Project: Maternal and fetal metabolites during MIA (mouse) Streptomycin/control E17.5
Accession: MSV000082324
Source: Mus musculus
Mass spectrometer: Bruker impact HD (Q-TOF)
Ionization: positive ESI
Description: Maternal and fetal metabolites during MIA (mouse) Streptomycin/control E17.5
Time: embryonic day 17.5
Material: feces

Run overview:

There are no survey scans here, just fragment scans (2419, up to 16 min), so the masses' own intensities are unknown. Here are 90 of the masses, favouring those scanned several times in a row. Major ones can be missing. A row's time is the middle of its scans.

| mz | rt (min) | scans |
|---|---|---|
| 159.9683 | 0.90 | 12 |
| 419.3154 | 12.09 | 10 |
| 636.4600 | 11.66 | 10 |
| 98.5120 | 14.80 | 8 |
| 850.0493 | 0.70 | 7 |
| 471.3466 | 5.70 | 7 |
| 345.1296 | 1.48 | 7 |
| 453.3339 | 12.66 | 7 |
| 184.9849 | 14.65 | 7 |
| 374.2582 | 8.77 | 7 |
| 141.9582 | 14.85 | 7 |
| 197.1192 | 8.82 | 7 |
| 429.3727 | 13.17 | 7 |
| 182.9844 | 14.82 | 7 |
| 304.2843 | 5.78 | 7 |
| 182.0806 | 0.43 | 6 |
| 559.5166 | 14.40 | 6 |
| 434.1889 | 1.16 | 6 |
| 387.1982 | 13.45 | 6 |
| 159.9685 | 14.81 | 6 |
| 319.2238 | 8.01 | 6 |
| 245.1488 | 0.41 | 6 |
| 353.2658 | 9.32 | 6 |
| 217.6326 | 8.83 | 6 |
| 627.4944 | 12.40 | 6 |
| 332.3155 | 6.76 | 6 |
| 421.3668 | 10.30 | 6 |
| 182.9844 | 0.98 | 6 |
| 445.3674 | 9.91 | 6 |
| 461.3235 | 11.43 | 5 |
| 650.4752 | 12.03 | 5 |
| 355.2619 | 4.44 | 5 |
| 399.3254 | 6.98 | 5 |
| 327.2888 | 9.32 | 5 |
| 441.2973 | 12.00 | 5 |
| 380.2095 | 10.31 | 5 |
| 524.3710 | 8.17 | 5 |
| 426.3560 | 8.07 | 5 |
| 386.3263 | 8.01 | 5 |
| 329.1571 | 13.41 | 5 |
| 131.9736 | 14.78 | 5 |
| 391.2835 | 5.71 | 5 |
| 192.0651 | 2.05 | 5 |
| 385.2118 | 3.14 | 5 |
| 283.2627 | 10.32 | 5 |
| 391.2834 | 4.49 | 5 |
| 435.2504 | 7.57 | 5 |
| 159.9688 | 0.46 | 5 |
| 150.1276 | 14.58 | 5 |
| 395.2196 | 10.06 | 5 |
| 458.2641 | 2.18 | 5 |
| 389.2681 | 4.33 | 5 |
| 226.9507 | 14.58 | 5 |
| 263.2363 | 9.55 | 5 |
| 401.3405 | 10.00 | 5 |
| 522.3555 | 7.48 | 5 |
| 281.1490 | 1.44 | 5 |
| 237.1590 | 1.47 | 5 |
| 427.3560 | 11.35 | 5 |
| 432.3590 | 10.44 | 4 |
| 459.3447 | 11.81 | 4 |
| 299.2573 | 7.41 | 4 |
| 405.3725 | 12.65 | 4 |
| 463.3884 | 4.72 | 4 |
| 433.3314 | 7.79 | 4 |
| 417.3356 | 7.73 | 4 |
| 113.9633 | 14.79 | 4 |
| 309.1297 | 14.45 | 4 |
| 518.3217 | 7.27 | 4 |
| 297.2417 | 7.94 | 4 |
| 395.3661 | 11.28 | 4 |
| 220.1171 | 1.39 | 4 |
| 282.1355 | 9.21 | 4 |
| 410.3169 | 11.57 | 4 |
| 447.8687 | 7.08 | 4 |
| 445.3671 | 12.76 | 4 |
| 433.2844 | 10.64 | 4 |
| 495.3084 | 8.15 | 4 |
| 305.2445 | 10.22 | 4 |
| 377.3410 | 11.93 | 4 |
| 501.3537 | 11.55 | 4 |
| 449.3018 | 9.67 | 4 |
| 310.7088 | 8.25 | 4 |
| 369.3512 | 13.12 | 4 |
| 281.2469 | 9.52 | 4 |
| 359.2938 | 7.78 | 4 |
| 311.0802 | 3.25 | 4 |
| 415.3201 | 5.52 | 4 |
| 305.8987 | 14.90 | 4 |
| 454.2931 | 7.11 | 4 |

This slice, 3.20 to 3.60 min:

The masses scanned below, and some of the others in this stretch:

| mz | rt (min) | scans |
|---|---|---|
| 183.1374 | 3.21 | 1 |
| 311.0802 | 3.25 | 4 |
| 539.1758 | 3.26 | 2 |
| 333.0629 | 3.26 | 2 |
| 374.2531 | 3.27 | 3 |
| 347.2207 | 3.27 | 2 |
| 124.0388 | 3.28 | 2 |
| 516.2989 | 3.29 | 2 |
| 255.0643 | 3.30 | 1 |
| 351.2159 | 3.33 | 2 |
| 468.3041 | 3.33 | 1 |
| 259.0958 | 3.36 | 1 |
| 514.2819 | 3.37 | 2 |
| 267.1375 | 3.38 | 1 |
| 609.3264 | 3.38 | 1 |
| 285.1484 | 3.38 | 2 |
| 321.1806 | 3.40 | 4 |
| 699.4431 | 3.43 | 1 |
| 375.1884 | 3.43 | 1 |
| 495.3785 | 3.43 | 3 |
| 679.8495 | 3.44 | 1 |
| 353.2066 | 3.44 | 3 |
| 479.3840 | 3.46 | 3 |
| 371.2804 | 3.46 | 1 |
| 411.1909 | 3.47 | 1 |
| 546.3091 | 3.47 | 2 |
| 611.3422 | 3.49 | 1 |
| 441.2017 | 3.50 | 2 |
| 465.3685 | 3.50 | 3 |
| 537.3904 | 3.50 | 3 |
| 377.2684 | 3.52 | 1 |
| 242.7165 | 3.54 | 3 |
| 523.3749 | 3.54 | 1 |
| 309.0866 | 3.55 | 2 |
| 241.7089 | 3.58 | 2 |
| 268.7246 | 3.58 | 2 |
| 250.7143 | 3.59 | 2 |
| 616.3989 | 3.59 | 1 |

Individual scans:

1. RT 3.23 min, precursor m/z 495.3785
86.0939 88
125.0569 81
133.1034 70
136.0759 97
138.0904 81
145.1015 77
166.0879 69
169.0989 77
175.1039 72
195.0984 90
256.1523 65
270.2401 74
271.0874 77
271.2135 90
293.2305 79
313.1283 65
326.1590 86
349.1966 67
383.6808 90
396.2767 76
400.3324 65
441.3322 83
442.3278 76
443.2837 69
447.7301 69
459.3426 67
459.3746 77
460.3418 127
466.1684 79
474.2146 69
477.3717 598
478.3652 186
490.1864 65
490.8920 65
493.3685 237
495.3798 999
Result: Tentative composition C28H51N2O5+. This scan alone may not settle the call.

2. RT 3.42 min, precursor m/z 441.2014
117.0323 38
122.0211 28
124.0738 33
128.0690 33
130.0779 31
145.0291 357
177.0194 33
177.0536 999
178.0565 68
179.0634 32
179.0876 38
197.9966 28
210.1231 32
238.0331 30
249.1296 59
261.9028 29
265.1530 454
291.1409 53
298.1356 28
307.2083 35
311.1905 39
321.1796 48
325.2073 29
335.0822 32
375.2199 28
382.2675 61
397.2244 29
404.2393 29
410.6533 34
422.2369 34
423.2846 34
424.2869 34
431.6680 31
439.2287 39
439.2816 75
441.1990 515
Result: [M+H]+ of C24H28N2O6; probably Diferuloyl putrescine, COc1cc(C=CC(=O)NCCCCNC(=O)C=Cc2ccc(O)c(OC)c2)ccc1O or a near isomer. Confidence 0.75. Likely class: Cinnamic acids and derivatives.
Possible structures for C24H28N2O6 [M+H]+ (probability): Diferuloyl putrescine, COc1cc(C=CC(=O)NCCCCNC(=O)C=Cc2ccc(O)c(OC)c2)ccc1O: 43% | COc1ccc(C=CC(=O)NCCCCNC(=O)C=Cc2ccc(OC)c(O)c2)cc1O: 14% | COc1cc(C=CC(=O)NCCCCNC(=O)C=Cc2cccc(O)c2OC)ccc1O: 3% | other: 40%
Peak formulas, by exact mass: 441.1990: C24H29N2O6+ (precursor) | 321.1796: C17H25N2O4+ | 265.1530: C14H21N2O3+ | 177.0536: C10H9O3+

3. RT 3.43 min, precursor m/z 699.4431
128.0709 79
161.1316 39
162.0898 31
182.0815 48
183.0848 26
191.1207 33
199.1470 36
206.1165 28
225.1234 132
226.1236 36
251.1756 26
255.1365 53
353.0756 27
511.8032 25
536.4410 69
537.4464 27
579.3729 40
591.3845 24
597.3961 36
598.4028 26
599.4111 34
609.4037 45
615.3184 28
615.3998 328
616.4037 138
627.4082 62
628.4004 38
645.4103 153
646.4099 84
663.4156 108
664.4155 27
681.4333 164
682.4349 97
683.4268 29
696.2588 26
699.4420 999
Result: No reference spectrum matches. No formula scored well. Mass differences fit H2O to 681.4333, 3 H2O to 645.4103. Fragments with one fitting formula: 161.1316 C12H17+.

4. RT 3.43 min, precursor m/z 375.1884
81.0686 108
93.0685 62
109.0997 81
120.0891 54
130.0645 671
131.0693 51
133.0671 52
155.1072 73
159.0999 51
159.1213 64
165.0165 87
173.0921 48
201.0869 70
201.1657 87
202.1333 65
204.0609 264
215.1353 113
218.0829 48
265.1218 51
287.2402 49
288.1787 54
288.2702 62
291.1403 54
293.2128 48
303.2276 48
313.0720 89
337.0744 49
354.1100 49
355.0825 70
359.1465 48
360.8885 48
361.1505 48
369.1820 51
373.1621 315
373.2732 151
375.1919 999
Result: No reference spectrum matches. No formula scored well. Fragments with one fitting formula: 173.0921 C7H13N2O3+, 130.0645 C9H8N+.

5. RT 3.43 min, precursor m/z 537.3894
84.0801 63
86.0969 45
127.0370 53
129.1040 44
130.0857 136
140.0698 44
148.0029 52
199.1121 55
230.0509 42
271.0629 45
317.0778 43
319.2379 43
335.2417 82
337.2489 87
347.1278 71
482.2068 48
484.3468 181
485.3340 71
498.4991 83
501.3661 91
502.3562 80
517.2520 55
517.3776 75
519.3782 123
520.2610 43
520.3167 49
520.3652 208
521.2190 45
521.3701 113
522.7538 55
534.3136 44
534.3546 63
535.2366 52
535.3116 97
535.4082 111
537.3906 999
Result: Tentative composition C30H53N2O6+.

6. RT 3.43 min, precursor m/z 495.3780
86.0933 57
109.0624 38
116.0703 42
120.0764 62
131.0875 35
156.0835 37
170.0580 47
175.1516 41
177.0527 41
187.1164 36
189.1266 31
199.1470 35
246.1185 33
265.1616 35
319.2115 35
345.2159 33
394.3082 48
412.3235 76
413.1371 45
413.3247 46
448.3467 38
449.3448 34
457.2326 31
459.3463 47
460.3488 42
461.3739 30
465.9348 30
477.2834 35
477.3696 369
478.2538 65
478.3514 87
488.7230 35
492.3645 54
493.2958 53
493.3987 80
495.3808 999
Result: Tentative composition C28H51N2O5+.

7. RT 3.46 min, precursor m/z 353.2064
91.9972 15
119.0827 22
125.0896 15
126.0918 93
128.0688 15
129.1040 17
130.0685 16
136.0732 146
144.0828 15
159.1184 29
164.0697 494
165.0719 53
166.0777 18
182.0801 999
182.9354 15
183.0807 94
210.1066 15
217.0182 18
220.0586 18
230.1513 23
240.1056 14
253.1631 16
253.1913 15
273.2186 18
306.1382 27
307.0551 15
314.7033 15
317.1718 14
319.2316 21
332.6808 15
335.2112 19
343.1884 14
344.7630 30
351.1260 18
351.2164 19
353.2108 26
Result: Tentative composition C18H29N2O5+. Confidence 0.71.
Peak formulas, by exact mass: 182.0801: C9H12NO3+ | 164.0697: C9H10NO2+ | 126.0918: C7H12NO+

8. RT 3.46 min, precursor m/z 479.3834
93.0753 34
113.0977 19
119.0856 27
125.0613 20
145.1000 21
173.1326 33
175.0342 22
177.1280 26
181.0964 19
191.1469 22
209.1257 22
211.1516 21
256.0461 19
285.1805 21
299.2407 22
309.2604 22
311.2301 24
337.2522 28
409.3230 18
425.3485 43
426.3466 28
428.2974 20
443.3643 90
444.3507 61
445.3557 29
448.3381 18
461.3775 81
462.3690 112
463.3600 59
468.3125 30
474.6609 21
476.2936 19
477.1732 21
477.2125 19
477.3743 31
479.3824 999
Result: Tentative composition C28H51N2O4+.

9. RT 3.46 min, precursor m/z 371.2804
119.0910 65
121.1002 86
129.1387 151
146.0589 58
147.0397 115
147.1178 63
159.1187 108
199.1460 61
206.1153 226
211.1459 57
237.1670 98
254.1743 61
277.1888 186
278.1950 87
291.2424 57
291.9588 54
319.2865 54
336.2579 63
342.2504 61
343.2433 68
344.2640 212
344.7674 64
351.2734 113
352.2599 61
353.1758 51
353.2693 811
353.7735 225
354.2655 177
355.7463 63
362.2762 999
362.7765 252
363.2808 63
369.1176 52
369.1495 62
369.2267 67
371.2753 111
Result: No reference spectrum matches. No formula scored well. Mass differences fit H2O to 353.2693, HF to 351.2734. Fragments with one fitting formula: 129.1387 C7H17N2+, 121.1002 C9H13+.

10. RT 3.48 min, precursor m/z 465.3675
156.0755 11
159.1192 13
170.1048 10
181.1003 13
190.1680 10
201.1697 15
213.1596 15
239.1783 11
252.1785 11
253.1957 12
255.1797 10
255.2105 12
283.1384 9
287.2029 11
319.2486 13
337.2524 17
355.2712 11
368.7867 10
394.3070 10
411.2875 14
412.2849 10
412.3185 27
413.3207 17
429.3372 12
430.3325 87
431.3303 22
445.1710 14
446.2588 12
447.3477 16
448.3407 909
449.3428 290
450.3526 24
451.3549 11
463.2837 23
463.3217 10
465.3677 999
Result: Ion C27H49N2O4+, likely [M+H]+ of C27H48N2O4; structure open. Confidence 0.74. Likely class: Steroids and steroid derivatives.
Possible structures for C27H48N2O4 [M+H]+ (probability): CC(CCC(=O)NCCCN)C1CCC2C3C(O)C(O)C4CC(O)CCC4(C)C3CCC12C (in silico): 15% | CC(CCC(=O)NCCCN)C1C(O)CC2C3C(O)CC4CC(O)CCC4(C)C3CCC21C (in silico): 4% | other: 81%
Peak formulas, by exact mass: 465.3677: C27H49N2O4+ (precursor) | 448.3407: C27H46NO4+

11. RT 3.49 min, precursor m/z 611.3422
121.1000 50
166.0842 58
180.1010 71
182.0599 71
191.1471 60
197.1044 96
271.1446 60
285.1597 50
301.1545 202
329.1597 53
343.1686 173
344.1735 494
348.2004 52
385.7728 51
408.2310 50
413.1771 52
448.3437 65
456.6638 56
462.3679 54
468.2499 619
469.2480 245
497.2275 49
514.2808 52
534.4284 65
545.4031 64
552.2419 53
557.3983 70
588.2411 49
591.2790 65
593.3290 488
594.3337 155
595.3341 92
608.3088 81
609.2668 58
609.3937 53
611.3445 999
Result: Tentative composition C33H47N4O7+. The call may need more than this one scan. Confidence 0.68.
Peak formulas, by exact mass: 611.3445: C33H47N4O7+ (precursor) | 497.2275: C27H33N2O7+ | 469.2480: C30H33N2O3+ | 468.2499: C28H36O6+• | 448.3437: C30H44N2O+• | 348.2004: C16H30NO7+ | 344.1735: C22H22N3O+ | 343.1686: C24H23O2+ | 301.1545: C17H21N2O3+ | 285.1597: C17H21N2O2+ | 197.1044: C10H15NO3+• | 182.0599: C12H8NO+ | 180.1010: C10H14NO2+ | 121.1000: C9H13+

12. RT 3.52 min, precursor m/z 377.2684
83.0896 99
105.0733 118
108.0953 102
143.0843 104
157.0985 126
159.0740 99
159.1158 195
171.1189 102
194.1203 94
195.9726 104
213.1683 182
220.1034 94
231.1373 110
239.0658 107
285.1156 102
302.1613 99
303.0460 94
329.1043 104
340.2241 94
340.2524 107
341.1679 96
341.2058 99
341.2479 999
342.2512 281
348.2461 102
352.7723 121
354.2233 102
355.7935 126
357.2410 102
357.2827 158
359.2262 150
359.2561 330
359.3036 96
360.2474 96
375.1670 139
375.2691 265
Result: The ion is C23H37O4+. Some main peaks are unassigned, so the spectrum may be mixed.

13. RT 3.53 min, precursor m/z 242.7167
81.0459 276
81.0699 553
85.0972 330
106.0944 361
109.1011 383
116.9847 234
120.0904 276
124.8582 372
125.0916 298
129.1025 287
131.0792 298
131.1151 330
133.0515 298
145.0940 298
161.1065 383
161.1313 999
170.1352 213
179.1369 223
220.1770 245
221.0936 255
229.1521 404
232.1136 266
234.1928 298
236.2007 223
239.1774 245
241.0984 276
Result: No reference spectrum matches. No formula scored well.

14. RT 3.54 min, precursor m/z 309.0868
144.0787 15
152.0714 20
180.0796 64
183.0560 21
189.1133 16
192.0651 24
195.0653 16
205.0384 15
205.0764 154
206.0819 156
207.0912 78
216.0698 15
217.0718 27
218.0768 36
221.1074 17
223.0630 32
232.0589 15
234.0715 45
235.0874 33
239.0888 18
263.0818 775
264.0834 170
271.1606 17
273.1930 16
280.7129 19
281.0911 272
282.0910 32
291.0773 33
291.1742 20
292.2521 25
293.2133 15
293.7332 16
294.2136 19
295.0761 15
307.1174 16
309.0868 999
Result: Tentatively Flazin, O=C(O)c1cc2c([nH]c3ccccc32)c(-c2ccc(CO)o2)n1 or a related isomer (C17H12N2O4, [M+H]+). Confidence 0.52. Likely class: Harmala alkaloids.
Possible structures for C17H12N2O4 [M+H]+ (probability): Flazin, O=C(O)c1cc2c([nH]c3ccccc32)c(-c2ccc(CO)o2)n1: 47% | other: 53%
Peak formulas, by exact mass: 309.0868: C17H13N2O4+ (precursor) | 281.0911: C16H13N2O3+ | 263.0818: C16H11N2O2+ | 207.0912: C14H11N2+ | 205.0764: C14H9N2+ | 180.0796: C13H10N+

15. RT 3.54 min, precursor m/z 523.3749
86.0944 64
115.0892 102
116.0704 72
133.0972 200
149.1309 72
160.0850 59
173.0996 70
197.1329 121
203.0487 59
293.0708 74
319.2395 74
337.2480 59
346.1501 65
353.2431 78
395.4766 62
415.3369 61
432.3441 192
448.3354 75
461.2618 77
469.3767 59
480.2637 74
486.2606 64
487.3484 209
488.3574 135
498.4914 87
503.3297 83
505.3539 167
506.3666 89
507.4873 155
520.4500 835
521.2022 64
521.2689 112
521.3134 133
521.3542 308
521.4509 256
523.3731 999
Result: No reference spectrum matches. No formula scored well. Fragments with one fitting formula: 133.0972 C5H13N2O2+, 116.0704 C5H10NO2+.

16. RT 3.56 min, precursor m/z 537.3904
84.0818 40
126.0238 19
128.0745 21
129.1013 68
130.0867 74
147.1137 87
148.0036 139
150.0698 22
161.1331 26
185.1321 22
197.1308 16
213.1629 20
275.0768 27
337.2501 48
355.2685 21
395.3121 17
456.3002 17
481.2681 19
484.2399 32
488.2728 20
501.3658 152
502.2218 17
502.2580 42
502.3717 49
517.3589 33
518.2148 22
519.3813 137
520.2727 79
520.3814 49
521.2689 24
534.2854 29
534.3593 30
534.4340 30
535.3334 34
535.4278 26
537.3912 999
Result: Tentative composition C30H53N2O6+.

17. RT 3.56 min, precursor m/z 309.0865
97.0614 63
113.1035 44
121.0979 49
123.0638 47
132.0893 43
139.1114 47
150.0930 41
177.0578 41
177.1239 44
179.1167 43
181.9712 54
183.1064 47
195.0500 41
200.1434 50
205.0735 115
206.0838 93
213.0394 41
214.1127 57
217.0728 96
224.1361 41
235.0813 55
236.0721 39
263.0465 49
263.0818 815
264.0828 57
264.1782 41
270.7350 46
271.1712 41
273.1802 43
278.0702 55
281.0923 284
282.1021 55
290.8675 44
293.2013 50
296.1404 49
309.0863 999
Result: Ion C17H13N2O4+, likely [M+H]+ of C17H12N2O4; structure open.

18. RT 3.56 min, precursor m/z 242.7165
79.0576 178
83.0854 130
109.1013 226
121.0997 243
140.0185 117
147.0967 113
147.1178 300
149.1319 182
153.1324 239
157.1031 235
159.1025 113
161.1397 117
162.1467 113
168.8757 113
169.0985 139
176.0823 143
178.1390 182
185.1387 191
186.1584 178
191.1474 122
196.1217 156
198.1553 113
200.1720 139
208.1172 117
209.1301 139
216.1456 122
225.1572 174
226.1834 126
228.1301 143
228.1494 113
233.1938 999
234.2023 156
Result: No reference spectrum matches. No formula scored well.

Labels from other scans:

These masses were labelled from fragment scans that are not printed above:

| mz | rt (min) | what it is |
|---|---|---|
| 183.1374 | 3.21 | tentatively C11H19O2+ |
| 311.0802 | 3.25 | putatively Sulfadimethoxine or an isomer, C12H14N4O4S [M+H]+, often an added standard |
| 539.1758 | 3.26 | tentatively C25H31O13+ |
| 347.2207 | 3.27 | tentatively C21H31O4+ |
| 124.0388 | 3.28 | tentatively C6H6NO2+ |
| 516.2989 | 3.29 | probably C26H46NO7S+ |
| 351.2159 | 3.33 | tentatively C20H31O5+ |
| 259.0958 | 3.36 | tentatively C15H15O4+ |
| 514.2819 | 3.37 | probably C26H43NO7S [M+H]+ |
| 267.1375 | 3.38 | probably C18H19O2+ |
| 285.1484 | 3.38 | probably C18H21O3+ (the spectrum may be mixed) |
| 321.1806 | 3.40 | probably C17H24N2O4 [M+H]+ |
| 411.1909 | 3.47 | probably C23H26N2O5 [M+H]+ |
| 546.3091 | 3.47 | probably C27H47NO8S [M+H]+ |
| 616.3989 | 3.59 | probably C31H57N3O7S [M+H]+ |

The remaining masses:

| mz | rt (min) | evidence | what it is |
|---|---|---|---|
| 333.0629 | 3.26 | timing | probably [M+Na]+ of the molecule that gives 311.0802 (putatively Sulfadimethoxine or an isomer), often an added standard |
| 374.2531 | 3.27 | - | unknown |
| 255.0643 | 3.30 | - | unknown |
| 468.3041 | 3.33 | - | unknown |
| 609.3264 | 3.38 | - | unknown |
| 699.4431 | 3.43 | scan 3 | unknown |
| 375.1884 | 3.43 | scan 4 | unknown |
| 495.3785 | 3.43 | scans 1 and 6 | tentatively C28H51N2O5+ |
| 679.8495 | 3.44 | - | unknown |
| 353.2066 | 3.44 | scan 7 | tentatively C18H29N2O5+ |
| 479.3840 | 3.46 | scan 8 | tentatively C28H51N2O4+ |
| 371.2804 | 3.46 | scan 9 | unknown |
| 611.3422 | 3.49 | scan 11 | tentatively C33H47N4O7+ |
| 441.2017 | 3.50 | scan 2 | likely Diferuloyl putrescine or an isomer, C24H28N2O6 [M+H]+ |
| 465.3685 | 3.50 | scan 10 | probably C27H48N2O4 [M+H]+ |
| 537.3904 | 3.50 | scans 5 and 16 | tentatively C30H53N2O6+ |
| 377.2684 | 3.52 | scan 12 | probably C23H37O4+ (the spectrum may be mixed) |
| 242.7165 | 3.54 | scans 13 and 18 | unknown |
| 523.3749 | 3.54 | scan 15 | unknown |
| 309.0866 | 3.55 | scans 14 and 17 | tentatively Flazin or an isomer, C17H12N2O4 [M+H]+ |
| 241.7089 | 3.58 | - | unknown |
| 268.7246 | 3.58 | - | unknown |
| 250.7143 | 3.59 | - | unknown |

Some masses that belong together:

- At 3.25 min, 2 masses probably come from one molecule, putatively Sulfadimethoxine or an isomer (C12H14N4O4S), often an added standard: 311.0802 [M+H]+ and 333.0629 [M+Na]+.